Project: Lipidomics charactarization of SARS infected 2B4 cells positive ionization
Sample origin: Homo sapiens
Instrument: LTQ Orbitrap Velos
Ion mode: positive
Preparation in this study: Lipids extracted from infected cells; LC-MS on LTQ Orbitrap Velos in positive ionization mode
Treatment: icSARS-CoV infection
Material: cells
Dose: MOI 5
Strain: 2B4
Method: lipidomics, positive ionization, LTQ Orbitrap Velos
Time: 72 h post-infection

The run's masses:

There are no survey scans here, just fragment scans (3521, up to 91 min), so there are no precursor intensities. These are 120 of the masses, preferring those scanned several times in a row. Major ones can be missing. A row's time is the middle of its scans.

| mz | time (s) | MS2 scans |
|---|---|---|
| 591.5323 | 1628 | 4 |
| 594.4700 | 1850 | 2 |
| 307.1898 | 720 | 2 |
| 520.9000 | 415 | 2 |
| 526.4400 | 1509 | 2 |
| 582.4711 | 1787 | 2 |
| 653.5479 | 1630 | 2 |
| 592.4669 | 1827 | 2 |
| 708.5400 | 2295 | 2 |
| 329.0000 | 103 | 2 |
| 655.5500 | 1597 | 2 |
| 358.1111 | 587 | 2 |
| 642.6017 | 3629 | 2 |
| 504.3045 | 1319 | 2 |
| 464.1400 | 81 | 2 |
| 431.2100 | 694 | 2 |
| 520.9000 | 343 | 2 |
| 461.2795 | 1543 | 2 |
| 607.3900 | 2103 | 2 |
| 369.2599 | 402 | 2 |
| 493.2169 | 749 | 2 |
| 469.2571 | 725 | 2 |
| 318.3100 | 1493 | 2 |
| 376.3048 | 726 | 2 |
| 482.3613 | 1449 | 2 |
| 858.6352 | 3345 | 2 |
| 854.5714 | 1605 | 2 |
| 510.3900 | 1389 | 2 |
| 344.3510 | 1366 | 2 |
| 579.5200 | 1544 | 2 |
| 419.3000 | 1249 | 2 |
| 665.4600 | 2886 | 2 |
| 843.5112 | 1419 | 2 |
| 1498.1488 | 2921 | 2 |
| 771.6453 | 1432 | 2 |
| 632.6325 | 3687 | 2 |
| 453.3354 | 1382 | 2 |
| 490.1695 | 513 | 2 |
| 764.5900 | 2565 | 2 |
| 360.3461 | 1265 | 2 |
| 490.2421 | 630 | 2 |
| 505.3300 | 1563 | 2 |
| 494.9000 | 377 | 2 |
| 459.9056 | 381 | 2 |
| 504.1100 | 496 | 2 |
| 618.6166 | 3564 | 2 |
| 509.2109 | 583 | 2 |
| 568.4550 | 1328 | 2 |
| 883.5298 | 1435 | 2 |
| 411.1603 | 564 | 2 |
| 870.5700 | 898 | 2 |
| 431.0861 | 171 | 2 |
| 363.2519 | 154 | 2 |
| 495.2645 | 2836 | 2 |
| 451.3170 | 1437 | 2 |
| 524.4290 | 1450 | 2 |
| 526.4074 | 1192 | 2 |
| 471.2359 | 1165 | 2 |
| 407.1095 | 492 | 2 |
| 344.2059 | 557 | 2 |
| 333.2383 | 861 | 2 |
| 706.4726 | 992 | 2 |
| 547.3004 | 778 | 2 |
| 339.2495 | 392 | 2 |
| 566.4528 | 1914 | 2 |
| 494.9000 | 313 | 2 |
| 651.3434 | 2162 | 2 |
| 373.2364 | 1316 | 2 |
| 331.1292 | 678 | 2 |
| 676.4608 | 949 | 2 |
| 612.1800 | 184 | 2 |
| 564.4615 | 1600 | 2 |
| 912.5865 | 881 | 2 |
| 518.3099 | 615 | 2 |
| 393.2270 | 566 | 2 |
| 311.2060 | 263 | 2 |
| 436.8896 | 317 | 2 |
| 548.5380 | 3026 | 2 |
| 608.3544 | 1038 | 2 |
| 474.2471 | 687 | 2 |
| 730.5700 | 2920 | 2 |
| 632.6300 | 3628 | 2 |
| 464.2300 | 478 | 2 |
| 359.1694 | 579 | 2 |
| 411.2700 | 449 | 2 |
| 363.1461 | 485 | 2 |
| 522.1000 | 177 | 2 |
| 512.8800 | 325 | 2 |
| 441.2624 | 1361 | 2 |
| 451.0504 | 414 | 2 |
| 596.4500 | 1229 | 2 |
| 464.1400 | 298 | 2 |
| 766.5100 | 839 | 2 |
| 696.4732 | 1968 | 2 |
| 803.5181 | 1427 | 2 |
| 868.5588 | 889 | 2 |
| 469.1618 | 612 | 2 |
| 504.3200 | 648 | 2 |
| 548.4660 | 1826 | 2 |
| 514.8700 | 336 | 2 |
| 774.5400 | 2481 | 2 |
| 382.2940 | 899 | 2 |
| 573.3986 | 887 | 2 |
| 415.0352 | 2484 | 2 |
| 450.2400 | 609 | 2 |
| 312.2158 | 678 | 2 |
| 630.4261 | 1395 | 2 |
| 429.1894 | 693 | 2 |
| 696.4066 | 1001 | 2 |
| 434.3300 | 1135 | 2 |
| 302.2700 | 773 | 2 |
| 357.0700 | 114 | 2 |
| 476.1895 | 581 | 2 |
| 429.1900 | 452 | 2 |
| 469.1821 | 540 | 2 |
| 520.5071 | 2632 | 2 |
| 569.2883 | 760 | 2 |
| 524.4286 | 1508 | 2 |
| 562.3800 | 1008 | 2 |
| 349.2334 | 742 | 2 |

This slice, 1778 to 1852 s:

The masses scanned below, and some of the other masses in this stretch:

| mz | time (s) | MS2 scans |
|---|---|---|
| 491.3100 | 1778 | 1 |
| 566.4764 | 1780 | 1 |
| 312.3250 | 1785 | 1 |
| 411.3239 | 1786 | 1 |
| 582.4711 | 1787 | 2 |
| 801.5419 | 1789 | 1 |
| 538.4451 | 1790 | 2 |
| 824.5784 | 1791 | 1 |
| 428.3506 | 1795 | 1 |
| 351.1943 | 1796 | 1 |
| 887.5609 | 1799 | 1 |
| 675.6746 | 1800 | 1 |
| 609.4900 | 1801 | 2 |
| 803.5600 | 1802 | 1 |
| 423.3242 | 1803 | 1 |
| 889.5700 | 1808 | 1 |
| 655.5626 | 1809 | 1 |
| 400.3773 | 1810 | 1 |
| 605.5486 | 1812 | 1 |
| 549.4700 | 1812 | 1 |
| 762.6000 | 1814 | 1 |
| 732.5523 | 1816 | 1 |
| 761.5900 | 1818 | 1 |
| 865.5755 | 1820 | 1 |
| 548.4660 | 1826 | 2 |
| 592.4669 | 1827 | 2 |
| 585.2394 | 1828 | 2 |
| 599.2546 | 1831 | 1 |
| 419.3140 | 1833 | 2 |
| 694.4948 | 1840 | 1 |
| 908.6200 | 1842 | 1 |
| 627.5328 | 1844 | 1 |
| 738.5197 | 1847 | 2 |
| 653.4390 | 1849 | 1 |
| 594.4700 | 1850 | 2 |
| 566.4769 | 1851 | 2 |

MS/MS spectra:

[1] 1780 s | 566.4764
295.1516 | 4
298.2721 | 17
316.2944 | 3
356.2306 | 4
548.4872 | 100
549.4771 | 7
Ion formula probably C34H64NO5+. A better scan would help confirm this.

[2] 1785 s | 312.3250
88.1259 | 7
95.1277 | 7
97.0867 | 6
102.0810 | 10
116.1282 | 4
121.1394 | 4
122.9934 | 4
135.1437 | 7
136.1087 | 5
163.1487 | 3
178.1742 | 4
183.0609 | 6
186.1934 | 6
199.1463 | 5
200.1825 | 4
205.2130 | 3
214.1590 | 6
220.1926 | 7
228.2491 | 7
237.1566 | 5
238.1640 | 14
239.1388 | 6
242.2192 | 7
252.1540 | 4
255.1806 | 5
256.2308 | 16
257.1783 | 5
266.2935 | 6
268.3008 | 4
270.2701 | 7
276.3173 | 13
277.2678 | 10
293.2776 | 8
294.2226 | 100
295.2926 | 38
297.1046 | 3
Ion formula probably C20H42NO+. A better scan would help confirm this.

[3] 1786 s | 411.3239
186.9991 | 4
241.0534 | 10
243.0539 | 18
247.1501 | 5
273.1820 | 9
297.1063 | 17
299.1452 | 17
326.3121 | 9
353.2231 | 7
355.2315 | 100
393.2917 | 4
Ion formula probably C28H43O2+. A better scan would help confirm this. Some main peaks are unassigned, so the spectrum may be mixed.

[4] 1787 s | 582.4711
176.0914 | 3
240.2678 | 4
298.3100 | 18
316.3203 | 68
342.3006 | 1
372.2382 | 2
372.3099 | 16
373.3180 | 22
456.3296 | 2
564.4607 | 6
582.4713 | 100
Best formula C34H63NO6 as [M+H]+; not identified further.
Annotated peaks:
- m/z 240.2678 C16H34N+
- m/z 298.3100 C19H40NO+
- m/z 316.3203 C19H42NO2+
- m/z 372.3099 C21H42NO4+
- m/z 564.4607 C34H62NO5+ (H2O lost)
- m/z 582.4713 C34H64NO6+ (precursor)

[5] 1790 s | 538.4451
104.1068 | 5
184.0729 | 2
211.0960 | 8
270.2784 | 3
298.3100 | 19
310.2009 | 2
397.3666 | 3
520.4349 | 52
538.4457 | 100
Ion formula probably C32H60NO5+. (p = 0.81).
Annotated peaks:
- m/z 104.1068 C5H14NO+
- m/z 211.0960 C11H15O4+
- m/z 270.2784 C17H36NO+
- m/z 298.3100 C19H40NO+
- m/z 397.3666 C25H49O3+ (C7H11NO2 lost)
- m/z 520.4349 C32H58NO4+ (H2O lost)
- m/z 538.4457 C32H60NO5+ (precursor)

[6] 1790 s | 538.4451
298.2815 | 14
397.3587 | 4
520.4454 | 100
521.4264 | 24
Ion formula probably C32H60NO5+. A better scan would help confirm this. Some main peaks are unassigned, so the spectrum may be mixed.

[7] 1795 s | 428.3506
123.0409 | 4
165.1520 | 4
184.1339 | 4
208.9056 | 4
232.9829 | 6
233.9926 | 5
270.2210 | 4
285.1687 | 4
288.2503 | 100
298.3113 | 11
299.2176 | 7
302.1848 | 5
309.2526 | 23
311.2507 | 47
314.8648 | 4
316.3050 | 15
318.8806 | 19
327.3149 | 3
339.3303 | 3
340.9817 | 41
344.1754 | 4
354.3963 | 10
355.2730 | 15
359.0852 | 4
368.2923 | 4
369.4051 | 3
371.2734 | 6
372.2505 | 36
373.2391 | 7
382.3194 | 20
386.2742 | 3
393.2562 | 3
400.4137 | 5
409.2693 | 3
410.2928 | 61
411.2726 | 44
Ion formula probably C28H46NO2+. A better scan would help confirm this. Some main peaks are unassigned, so the spectrum may be mixed.

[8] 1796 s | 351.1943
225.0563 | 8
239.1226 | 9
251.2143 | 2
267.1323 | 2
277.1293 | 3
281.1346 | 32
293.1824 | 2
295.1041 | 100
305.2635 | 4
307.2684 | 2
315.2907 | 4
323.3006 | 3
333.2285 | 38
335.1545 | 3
Ion formula probably C23H27O3+. A better scan would help confirm this. Some main peaks are unassigned, so the spectrum may be mixed.

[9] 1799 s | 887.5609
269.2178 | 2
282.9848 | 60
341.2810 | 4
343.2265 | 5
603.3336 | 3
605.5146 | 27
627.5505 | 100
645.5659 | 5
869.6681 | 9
Ion formula probably C52H80NaO10+. (p = 0.60).
Annotated peaks:
- m/z 343.2265 C22H31O3+
- m/z 605.5146 C38H69O5+
- m/z 627.5505 C45H71O+

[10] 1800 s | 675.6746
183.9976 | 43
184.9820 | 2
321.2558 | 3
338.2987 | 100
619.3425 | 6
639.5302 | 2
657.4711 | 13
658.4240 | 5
Ion formula probably C44H87N2O2+. A better scan would help confirm this.

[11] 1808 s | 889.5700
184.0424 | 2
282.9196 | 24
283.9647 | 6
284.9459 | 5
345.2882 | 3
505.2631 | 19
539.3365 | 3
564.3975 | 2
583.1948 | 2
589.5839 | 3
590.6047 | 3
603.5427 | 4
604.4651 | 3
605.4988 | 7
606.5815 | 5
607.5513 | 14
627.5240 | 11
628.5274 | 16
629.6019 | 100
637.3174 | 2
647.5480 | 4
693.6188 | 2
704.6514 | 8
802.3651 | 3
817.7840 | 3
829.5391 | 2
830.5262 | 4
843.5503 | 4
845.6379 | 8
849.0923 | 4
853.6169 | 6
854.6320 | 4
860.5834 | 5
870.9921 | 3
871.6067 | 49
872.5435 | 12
Tentatively the lipid PI 38:4 (C47H83O13P, [M+H]+). The selected precursor is its M+2 isotope peak. (p = 0.60)

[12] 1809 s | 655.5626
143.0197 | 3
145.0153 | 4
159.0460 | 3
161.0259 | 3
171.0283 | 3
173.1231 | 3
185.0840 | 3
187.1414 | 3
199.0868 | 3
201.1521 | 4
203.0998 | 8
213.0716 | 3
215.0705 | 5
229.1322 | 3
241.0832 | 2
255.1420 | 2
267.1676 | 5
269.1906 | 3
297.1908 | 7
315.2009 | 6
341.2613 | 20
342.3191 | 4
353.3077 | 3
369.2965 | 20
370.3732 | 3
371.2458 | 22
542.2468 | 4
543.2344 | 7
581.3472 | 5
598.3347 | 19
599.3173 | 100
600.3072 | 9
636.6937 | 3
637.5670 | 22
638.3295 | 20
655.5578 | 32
Ion formula probably C43H75O4+. A better scan would help confirm this. Some main peaks are unassigned, so the spectrum may be mixed.

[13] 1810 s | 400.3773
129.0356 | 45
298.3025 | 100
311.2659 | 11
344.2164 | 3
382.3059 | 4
Ion formula probably C24H50NO3+. A better scan would help confirm this. Some main peaks are unassigned, so the spectrum may be mixed.

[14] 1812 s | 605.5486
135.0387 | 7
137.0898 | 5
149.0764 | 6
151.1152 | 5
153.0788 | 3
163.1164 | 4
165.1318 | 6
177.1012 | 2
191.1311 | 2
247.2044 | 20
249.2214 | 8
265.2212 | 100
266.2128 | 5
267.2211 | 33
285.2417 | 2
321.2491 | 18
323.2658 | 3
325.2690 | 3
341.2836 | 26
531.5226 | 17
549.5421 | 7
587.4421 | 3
Ion formula C39H73O4+; adduct and structure open. A better scan would help confirm this.

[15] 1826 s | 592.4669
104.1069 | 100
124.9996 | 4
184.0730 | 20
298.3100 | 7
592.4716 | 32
Ion C32H67NO6P+, likely [M+H]+ of C32H66NO6P; structure open. (p = 0.98). Likely class: Glycerophospholipids.
Annotated peaks:
- m/z 104.1069 C5H14NO+
- m/z 184.0730 C5H15NO4P+
- m/z 298.3100 C19H40NO+
- m/z 592.4716 C32H67NO6P+ (precursor)

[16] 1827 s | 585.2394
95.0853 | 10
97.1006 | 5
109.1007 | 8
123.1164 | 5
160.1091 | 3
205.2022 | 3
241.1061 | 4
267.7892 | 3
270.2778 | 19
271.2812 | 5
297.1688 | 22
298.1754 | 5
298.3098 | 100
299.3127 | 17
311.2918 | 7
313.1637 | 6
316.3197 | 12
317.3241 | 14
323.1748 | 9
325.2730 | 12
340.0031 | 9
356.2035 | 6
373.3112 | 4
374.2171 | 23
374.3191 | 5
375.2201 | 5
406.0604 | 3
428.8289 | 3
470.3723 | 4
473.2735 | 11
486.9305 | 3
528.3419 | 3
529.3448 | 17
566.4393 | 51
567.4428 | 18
Low-mass fragments fit 123.1164 C9H15+, 109.1007 C8H13+, 97.1006 C7H13+, 95.0853 C7H11+.

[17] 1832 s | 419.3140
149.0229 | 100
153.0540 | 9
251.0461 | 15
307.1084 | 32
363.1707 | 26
Ion C26H43O4+, likely [M+H]+ of C26H42O4; structure open. (p = 0.94). Likely class: Benzene and substituted derivatives.
Annotated peaks:
- m/z 149.0229 C8H5O3+
- m/z 153.0540 C8H9O3+

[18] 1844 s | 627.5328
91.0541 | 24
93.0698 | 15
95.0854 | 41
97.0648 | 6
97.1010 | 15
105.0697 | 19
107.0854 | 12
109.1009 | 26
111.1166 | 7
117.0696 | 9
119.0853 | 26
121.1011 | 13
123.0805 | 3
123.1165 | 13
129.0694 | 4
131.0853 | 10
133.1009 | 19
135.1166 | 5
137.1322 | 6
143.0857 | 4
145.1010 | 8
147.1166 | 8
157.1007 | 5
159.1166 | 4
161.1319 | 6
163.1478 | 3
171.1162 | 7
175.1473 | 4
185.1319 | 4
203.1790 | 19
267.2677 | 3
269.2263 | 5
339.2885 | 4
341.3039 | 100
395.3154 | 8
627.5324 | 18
Ion C41H71O4+, likely [M+H-H2O]+ of C41H72O5; structure open. (p = 0.95). Likely class: Glycerolipids.
Annotated peaks:
- m/z 91.0541 C7H7+
- m/z 93.0698 C7H9+
- m/z 95.0854 C7H11+
- m/z 97.0648 C6H9O+
- m/z 97.1010 C7H13+
- m/z 105.0697 C8H9+
- m/z 107.0854 C8H11+
- m/z 109.1009 C8H13+
- m/z 111.1166 C8H15+
- m/z 117.0696 C9H9+
- m/z 119.0853 C9H11+
- m/z 121.1011 C9H13+
- m/z 123.1165 C9H15+
- m/z 129.0694 C10H9+
- m/z 131.0853 C10H11+
- m/z 133.1009 C10H13+
- m/z 135.1166 C10H15+
- m/z 137.1322 C10H17+
- m/z 145.1010 C11H13+
- m/z 147.1166 C11H15+
- m/z 157.1007 C12H13+
- m/z 161.1319 C12H17+
- m/z 171.1162 C13H15+
- m/z 175.1473 C13H19+
- m/z 203.1790 C15H23+
- m/z 269.2263 C20H29+
- m/z 339.2885 C21H39O3+
- m/z 341.3039 C21H41O3+
- m/z 395.3154 C24H43O4+
- m/z 627.5324 C41H71O4+ (precursor)

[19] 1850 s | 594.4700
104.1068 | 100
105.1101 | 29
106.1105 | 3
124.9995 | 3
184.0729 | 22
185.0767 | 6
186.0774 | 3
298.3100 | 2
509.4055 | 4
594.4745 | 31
Ion formula probably C35H64NO6+. A better scan would help confirm this. (p = 0.78).
Annotated peaks:
- m/z 104.1068 C5H14NO+
- m/z 594.4745 C35H64NO6+ (precursor)

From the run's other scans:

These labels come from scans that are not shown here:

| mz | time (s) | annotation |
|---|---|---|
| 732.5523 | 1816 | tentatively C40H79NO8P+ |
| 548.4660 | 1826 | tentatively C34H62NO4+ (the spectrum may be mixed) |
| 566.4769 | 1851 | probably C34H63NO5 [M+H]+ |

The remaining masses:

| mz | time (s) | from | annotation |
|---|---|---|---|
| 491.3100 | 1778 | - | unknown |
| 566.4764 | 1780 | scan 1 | tentatively C34H64NO5+ |
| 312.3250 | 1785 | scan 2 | tentatively C20H42NO+ |
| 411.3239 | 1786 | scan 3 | tentatively C28H43O2+ (the spectrum may be mixed) |
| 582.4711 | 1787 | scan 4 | probably C34H63NO6 [M+H]+ |
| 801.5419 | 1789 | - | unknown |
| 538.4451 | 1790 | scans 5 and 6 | tentatively C32H60NO5+ |
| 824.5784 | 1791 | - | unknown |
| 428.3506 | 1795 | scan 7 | tentatively C28H46NO2+ (the spectrum may be mixed) |
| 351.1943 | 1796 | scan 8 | tentatively C23H27O3+ (the spectrum may be mixed) |
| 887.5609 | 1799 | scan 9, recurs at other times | tentatively C52H80NaO10+ (perhaps background, or a peak's tail) |
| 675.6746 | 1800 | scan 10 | tentatively C44H87N2O2+ |
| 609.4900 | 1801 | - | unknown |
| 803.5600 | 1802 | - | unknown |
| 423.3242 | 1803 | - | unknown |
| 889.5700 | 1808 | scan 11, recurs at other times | perhaps an isotope peak of C47H84O13P+ (perhaps background, or a peak's tail) |
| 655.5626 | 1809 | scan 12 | tentatively C43H75O4+ (the spectrum may be mixed) |
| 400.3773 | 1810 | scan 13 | tentatively C24H50NO3+ (the spectrum may be mixed) |
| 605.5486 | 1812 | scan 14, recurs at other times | probably C39H73O4+ (perhaps background, or a peak's tail) |
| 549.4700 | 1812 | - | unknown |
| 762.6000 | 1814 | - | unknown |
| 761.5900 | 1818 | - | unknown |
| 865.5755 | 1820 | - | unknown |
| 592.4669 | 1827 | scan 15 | probably C32H66NO6P [M+H]+ |
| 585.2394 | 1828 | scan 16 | unknown |
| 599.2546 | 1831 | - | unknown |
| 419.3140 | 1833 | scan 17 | probably C26H42O4 [M+H]+ |
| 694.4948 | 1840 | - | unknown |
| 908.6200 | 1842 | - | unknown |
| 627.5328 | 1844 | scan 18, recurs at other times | probably C41H72O5 [M+H-H2O]+ (perhaps background, or a peak's tail) |
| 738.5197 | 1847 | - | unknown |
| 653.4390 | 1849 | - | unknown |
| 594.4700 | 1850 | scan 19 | tentatively C35H64NO6+ |